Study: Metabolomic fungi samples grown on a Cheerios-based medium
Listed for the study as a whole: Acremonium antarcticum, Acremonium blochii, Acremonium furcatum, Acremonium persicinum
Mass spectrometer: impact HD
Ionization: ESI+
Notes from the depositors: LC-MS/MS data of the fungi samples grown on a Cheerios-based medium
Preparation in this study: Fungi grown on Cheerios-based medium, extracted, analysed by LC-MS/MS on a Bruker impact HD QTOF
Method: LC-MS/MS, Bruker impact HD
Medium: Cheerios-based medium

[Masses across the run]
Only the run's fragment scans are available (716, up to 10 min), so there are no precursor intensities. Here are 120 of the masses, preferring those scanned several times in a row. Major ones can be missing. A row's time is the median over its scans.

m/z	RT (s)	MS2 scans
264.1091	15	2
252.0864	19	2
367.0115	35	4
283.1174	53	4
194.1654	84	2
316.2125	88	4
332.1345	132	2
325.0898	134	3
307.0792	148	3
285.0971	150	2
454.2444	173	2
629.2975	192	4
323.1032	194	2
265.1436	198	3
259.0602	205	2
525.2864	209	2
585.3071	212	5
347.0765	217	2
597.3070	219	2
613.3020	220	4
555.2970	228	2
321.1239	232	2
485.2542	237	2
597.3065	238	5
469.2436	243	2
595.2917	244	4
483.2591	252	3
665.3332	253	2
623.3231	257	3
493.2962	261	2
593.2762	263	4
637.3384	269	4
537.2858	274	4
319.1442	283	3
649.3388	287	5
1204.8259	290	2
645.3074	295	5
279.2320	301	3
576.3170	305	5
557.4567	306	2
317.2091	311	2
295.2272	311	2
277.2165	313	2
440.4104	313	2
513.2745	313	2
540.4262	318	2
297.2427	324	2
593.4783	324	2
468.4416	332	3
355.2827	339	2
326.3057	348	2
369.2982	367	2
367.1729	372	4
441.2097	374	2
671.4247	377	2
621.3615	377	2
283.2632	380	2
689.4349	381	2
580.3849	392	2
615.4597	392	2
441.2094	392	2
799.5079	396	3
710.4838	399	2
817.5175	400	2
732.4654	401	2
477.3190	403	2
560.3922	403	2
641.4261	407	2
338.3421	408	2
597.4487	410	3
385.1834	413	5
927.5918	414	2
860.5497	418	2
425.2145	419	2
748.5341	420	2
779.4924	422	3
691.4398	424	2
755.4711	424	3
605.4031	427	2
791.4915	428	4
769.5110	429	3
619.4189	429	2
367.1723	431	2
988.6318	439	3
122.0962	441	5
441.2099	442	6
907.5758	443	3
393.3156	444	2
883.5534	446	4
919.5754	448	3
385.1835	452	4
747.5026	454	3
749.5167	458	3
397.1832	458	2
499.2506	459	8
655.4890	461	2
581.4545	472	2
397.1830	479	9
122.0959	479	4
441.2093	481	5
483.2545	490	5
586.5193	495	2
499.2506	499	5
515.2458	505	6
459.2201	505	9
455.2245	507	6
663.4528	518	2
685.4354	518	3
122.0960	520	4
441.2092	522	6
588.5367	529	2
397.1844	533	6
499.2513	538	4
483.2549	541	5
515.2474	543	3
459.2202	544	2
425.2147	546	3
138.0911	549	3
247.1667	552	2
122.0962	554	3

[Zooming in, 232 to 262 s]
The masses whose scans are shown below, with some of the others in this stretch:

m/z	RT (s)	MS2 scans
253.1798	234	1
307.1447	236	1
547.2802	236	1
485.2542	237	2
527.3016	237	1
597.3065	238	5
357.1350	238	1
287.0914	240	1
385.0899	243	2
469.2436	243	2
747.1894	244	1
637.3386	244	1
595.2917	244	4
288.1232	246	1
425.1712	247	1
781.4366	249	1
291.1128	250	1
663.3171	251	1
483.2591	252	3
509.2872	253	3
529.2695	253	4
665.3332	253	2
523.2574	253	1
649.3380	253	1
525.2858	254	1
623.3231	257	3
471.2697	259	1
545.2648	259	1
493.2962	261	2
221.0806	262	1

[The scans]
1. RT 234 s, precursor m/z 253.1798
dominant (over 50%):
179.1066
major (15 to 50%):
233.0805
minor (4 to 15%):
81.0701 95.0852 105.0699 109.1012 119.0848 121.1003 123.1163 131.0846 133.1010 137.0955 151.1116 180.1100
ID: Likely formula C15H24O3 ([M+H]+, ion C15H25O3+).
Annotated peaks: 179.1066: C11H15O2+ loss of C4H10O; 151.1116: C10H15O+; 137.0955: C9H13O+; 133.1010: C10H13+; 131.0846: C10H11+; 123.1163: C9H15+; 121.1003: C9H13+; 119.0848: C9H11+; 109.1012: C8H13+; 105.0699: C8H9+; 95.0852: C7H11+; 81.0701: C6H9+

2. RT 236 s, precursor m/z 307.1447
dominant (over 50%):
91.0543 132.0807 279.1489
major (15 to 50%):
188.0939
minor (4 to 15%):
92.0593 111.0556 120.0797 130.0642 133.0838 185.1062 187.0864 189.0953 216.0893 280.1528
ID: Likely formula C19H18N2O2 ([M+H]+, ion C19H19N2O2+).
Annotated peaks: 279.1489: C18H19N2O+ loss of CO; 188.0939: C11H12N2O+•; 187.0864: C11H11N2O+; 185.1062: C12H13N2+; 132.0807: C9H10N+; 130.0642: C9H8N+; 111.0556: C5H7N2O+; 91.0543: C7H7+
Structure candidates for C19H18N2O2 [M+H]+, most likely first: diphenylalazine A, CN1C(=O)C(Cc2ccccc2)NC(=O)C1=Cc1ccccc1, p=0.45; O=C1NC(Cc2ccccc2)C(=O)N2Cc3ccccc3CC12, p=0.03; other, p=0.52

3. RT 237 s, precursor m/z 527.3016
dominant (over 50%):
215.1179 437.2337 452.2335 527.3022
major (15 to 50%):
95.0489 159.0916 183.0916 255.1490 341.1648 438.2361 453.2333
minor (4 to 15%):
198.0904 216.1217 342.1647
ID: Ion formula probably C32H39N4O3+. This ion alone may not settle the call.
Annotated peaks: 527.3022: C32H39N4O3+ precursor; 452.2335: C29H30N3O2+ loss of C3H9NO; 437.2337: C28H29N4O+ loss of C4H10O2; 341.1648: C23H21N2O+; 255.1490: C16H19N2O+; 215.1179: C13H15N2O+; 198.0904: C13H12NO+; 183.0916: C12H11N2+; 159.0916: C10H11N2+; 95.0489: C6H7O+

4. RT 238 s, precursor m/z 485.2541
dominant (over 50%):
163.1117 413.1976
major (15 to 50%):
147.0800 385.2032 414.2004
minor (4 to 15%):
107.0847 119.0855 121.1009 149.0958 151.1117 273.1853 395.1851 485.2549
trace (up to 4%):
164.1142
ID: Low-mass fragments fit 163.1117 C11H15O+, 151.1117 C10H15O+, 121.1009 C9H13+, 119.0855 C9H11+.

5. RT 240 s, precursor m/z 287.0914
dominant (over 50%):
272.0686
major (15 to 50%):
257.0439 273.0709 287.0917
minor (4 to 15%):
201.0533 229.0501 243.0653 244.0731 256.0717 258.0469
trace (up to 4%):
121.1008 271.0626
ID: Likely formula C16H14O5 ([M+H]+, ion C16H15O5+).
Annotated peaks: 272.0686: C15H12O5+•; 257.0439: C14H9O5+ loss of C2H6; 244.0731: C14H12O4+•; 243.0653: C14H11O4+ loss of C2H4O; 229.0501: C13H9O4+ loss of C3H6O

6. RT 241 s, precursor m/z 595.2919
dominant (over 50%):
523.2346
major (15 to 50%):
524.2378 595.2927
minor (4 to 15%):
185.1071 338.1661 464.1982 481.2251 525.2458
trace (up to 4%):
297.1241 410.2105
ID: Ion formula probably C35H39N4O5+.
Annotated peaks: 595.2927: C35H39N4O5+ precursor; 523.2346: C31H31N4O4+ loss of C4H8O; 185.1071: C12H13N2+

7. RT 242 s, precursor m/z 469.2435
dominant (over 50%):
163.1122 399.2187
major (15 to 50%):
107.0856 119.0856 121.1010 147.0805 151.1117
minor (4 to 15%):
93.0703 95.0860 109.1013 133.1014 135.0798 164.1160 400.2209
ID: Ion formula probably C24H37O9+.
Annotated peaks: 163.1122: C11H15O+; 151.1117: C10H15O+; 147.0805: C10H11O+; 135.0798: C9H11O+; 133.1014: C10H13+; 121.1010: C9H13+; 119.0856: C9H11+; 109.1013: C8H13+; 107.0856: C8H11+; 95.0860: C7H11+; 93.0703: C7H9+

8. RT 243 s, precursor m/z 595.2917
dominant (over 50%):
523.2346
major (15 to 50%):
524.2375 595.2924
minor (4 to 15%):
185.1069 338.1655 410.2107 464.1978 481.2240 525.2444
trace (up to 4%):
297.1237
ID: Ion formula probably C35H39N4O5+.
Annotated peaks: 595.2924: C35H39N4O5+ precursor; 523.2346: C31H31N4O4+ loss of C4H8O; 481.2240: C29H29N4O3+; 410.2107: C28H28NO2+; 338.1655: C23H20N3+; 185.1069: C12H13N2+

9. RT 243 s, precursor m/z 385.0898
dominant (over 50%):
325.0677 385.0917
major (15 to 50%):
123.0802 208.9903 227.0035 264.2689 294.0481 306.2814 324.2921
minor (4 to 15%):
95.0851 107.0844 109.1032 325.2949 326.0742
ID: Mass differences fit C2H4O2 to 325.0677. Low-mass fragments fit 123.0802 C8H11O+, 95.0851 C7H11+.

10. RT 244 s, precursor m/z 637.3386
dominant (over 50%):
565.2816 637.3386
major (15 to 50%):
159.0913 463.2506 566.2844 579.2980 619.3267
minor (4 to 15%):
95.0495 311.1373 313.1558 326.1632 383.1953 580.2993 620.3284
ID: Mass differences fit H2O to 619.3267. Low-mass fragments fit 159.0913 C10H11N2+, 95.0495 C6H7O+. Possible markers: 159.0913 (tryptophan immonium).

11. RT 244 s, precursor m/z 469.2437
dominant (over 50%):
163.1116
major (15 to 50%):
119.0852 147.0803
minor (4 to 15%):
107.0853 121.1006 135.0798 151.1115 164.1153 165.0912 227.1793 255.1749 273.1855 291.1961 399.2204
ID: Ion formula probably C24H37O9+.
Annotated peaks: 291.1961: C18H27O3+; 273.1855: C18H25O2+; 255.1749: C18H23O+; 227.1793: C17H23+; 165.0912: C10H13O2+; 163.1116: C11H15O+; 151.1115: C10H15O+; 147.0803: C10H11O+; 135.0798: C9H11O+; 121.1006: C9H13+; 119.0852: C9H11+; 107.0853: C8H11+

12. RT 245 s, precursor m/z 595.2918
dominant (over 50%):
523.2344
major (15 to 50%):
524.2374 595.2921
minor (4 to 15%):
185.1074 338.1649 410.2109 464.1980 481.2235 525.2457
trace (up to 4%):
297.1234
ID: Ion formula probably C35H39N4O5+.
Annotated peaks: 595.2921: C35H39N4O5+ precursor; 523.2344: C31H31N4O4+ loss of C4H8O; 481.2235: C29H29N4O3+; 410.2109: C28H28NO2+; 338.1649: C23H20N3+; 185.1074: C12H13N2+

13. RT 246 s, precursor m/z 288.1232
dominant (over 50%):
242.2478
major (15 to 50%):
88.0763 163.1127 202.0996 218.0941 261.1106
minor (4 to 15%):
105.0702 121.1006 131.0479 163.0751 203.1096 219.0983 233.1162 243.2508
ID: Likely formula C16H17NO4 ([M+H]+, ion C16H18NO4+).

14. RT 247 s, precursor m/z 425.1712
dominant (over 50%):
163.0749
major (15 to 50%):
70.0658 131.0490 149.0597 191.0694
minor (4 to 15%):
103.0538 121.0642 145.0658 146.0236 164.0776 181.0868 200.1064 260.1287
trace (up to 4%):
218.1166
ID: Ion formula probably C23H25N2O6+.
Annotated peaks: 260.1287: C15H18NO3+; 200.1064: C13H14NO+; 191.0694: C11H11O3+; 163.0749: C10H11O2+; 149.0597: C9H9O2+; 131.0490: C9H7O+; 121.0642: C8H9O+; 103.0538: C8H7+; 70.0658: C4H8N+

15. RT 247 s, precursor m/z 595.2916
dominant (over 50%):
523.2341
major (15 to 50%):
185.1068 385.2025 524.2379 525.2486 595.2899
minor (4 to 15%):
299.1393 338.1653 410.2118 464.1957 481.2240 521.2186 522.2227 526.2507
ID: Ion formula probably C35H39N4O5+.
Annotated peaks: 595.2899: C35H39N4O5+ precursor; 525.2486: C31H33N4O4+ loss of C4H6O; 523.2341: C31H31N4O4+ loss of C4H8O; 521.2186: C31H29N4O4+ loss of C4H10O; 481.2240: C29H29N4O3+; 464.1957: C29H26N3O3+; 410.2118: C28H28NO2+; 385.2025: C24H25N4O+; 338.1653: C23H20N3+; 299.1393: C17H19N2O3+; 185.1068: C12H13N2+

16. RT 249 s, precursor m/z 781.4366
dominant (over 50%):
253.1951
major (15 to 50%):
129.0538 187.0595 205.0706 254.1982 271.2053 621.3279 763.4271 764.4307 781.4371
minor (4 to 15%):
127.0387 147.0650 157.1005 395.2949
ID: Likely formula C41H64O14 ([M+H]+, ion C41H65O14+).
Annotated peaks: 781.4371: C41H65O14+ precursor; 763.4271: C41H63O13+ loss of H2O; 621.3279: C33H49O11+; 395.2949: C27H39O2+; 271.2053: C19H27O+; 253.1951: C19H25+; 205.0706: C8H13O6+; 187.0595: C8H11O5+; 157.1005: C12H13+; 147.0650: C6H11O4+; 129.0538: C6H9O3+; 127.0387: C6H7O3+

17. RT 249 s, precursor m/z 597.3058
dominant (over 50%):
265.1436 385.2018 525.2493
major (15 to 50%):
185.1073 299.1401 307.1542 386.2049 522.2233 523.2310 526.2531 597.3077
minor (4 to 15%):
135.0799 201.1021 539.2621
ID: Low-mass fragments fit 135.0799 C9H11O+.

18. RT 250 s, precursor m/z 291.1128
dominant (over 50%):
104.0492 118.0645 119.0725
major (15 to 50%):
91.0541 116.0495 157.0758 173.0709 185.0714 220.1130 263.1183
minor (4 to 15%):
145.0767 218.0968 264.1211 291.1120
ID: C18H14N2O2, seen as [M+H]+. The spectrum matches Piperafizine B, O=c1[nH]c(=Cc2ccccc2)c(=O)[nH]c1=Cc1ccccc1 (MSI level 2). Belongs to Organoheterocyclic compounds > Diazines.
Annotated peaks: 291.1120: C18H15N2O2+ precursor; 263.1183: C17H15N2O+ loss of CO; 218.0968: C16H12N+ loss of C2H3NO2; 185.0714: C11H9N2O+; 173.0709: C10H9N2O+; 157.0758: C10H9N2+; 145.0767: C9H9N2+; 119.0725: C8H9N+•; 118.0645: C8H8N+; 116.0495: C8H6N+; 104.0492: C7H6N+; 91.0541: C7H7+ benzyl/tropylium

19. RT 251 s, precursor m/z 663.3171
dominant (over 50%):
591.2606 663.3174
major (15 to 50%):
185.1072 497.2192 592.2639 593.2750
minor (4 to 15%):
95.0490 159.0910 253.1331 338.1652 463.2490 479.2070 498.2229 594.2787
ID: Low-mass fragments fit 159.0910 C10H11N2+, 95.0490 C6H7O+.

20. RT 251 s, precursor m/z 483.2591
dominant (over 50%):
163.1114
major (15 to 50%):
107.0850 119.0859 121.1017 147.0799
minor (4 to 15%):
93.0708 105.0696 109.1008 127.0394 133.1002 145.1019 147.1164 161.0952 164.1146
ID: Ion formula probably C25H39O9+.
Annotated peaks: 163.1114: C11H15O+; 161.0952: C11H13O+; 147.1164: C11H15+; 147.0799: C10H11O+; 145.1019: C11H13+; 133.1002: C10H13+; 127.0394: C6H7O3+; 121.1017: C9H13+; 119.0859: C9H11+; 109.1008: C8H13+; 107.0850: C8H11+; 105.0696: C8H9+

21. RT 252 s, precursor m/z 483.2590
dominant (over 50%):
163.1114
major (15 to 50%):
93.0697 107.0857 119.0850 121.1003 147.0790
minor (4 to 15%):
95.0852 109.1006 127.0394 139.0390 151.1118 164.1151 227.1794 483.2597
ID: Ion formula probably C25H39O9+.
Annotated peaks: 483.2597: C25H39O9+ precursor; 227.1794: C17H23+; 163.1114: C11H15O+; 151.1118: C10H15O+; 139.0390: C7H7O3+; 127.0394: C6H7O3+; 121.1003: C9H13+; 119.0850: C9H11+; 109.1006: C8H13+; 107.0857: C8H11+; 95.0852: C7H11+; 93.0697: C7H9+

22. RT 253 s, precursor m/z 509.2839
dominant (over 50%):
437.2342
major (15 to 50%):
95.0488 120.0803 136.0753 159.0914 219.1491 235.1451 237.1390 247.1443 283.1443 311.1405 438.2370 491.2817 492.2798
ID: Low-mass fragments fit 159.0914 C10H11N2+, 136.0753 C8H10NO+, 120.0803 C8H10N+, 95.0488 C6H7O+. Possible markers: 159.0914 (tryptophan immonium), 136.0753 (tyrosine immonium), 120.0803 (phenylalanine immonium).

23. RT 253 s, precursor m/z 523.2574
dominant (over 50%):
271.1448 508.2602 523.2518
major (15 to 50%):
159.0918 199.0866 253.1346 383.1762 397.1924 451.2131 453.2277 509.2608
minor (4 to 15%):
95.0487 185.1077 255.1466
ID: Low-mass fragments fit 159.0918 C10H11N2+, 95.0487 C6H7O+. Possible markers: 159.0918 (tryptophan immonium).

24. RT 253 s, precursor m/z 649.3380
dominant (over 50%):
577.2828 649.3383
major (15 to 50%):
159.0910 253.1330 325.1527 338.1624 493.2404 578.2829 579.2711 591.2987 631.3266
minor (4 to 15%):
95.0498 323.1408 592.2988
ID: Ion formula probably C39H45N4O5+.
Annotated peaks: 649.3383: C39H45N4O5+ precursor; 631.3266: C39H43N4O4+ loss of H2O; 591.2987: C38H41NO5+•; 579.2711: C35H37N3O5+•; 577.2828: C37H39NO5+•; 493.2404: C36H31NO+•; 338.1624: C20H22N2O3+•; 323.1408: C22H17N3+•; 253.1330: C16H17N2O+; 159.0910: C10H11N2+; 95.0498: C6H7O+
Structure candidates for C39H44N4O5 [M+H]+, most likely first: C=Cc1c2[nH]c(c1C)C=C1NC(=C3c4[nH]c(c(C)c4C(=O)C3C(=O)OC)C=c3[nH]c(c(C)c3CC)=C2)C(CCC(=O)OCC=CC)C1C, p=0.39; other, p=0.61

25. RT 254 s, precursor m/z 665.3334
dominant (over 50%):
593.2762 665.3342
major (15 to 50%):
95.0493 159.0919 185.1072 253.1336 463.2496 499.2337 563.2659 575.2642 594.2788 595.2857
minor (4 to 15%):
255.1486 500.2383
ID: Low-mass fragments fit 159.0919 C10H11N2+, 95.0493 C6H7O+. Possible markers: 159.0919 (tryptophan immonium).

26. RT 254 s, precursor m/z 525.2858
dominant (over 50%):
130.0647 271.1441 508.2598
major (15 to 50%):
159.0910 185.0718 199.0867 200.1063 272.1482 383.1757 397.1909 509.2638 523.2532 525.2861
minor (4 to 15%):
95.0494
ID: Mass differences fit NH3 to 508.2598. Low-mass fragments fit 159.0910 C10H11N2+, 130.0647 C9H8N+, 95.0494 C6H7O+. Possible markers: 159.0910 (tryptophan immonium), 130.0647 (indole methylene).

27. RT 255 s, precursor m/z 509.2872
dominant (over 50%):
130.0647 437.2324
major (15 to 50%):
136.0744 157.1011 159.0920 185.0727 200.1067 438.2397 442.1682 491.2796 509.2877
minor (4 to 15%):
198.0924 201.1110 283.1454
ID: Low-mass fragments fit 159.0920 C10H11N2+, 157.1011 C12H13+, 130.0647 C9H8N+. Possible markers: 159.0920 (tryptophan immonium), 130.0647 (indole methylene).

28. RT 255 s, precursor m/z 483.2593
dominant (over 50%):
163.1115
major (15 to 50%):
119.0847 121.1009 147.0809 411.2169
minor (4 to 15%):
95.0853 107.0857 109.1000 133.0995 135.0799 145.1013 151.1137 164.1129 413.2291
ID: Ion formula probably C25H39O9+.
Annotated peaks: 411.2169: C25H31O5+; 163.1115: C11H15O+; 147.0809: C10H11O+; 145.1013: C11H13+; 135.0799: C9H11O+; 121.1009: C9H13+; 119.0847: C9H11+; 107.0857: C8H11+; 95.0853: C7H11+

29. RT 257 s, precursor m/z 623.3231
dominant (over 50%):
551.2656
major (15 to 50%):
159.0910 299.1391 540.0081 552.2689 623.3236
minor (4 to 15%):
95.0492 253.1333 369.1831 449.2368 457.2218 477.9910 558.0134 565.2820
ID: Low-mass fragments fit 159.0910 C10H11N2+, 95.0492 C6H7O+. Possible markers: 159.0910 (tryptophan immonium).

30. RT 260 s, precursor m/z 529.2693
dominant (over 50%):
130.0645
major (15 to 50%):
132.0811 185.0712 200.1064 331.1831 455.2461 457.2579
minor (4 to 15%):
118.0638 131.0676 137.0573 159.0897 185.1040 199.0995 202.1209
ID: Ion formula probably C32H37N2O5+.
Annotated peaks: 455.2461: C30H33NO3+•; 200.1064: C13H14NO+; 185.0712: C11H9N2O+; 132.0811: C9H10N+; 130.0645: C9H8N+
Structure candidates for C32H36N2O5 [M+H]+, most likely first: Chaetoglobosin U, CC1=C(O)C(=O)C2CC(=O)C34C(=O)NC(Cc5c[nH]c6ccccc56)C3C(C)C3(C)OC3C4C=CCC(C)C12, p=0.10; other, p=0.90

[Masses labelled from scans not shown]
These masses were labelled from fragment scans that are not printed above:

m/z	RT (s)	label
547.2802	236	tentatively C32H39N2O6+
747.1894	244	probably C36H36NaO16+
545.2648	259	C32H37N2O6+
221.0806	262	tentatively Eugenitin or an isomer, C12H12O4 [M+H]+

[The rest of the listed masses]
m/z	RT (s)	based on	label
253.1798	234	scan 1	probably C15H24O3 [M+H]+
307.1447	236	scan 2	probably C19H18N2O2 [M+H]+
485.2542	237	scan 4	unassigned
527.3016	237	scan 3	tentatively C32H39N4O3+
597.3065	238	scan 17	unassigned
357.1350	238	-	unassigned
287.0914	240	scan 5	probably C16H14O5 [M+H]+
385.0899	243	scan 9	unassigned
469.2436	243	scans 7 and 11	tentatively C24H37O9+
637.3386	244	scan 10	unassigned
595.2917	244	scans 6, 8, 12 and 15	tentatively C35H39N4O5+
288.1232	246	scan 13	probably C16H17NO4 [M+H]+
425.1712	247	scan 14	tentatively C23H25N2O6+
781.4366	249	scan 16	probably C41H64O14 [M+H]+
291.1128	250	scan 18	putatively Piperafizine B, C18H14N2O2 [M+H]+
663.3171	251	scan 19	unassigned
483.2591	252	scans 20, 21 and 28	tentatively C25H39O9+
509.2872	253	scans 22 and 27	unassigned
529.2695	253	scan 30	tentatively C32H37N2O5+
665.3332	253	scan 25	unassigned
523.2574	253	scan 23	unassigned
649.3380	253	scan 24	tentatively C39H45N4O5+
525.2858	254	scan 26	unassigned
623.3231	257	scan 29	unassigned
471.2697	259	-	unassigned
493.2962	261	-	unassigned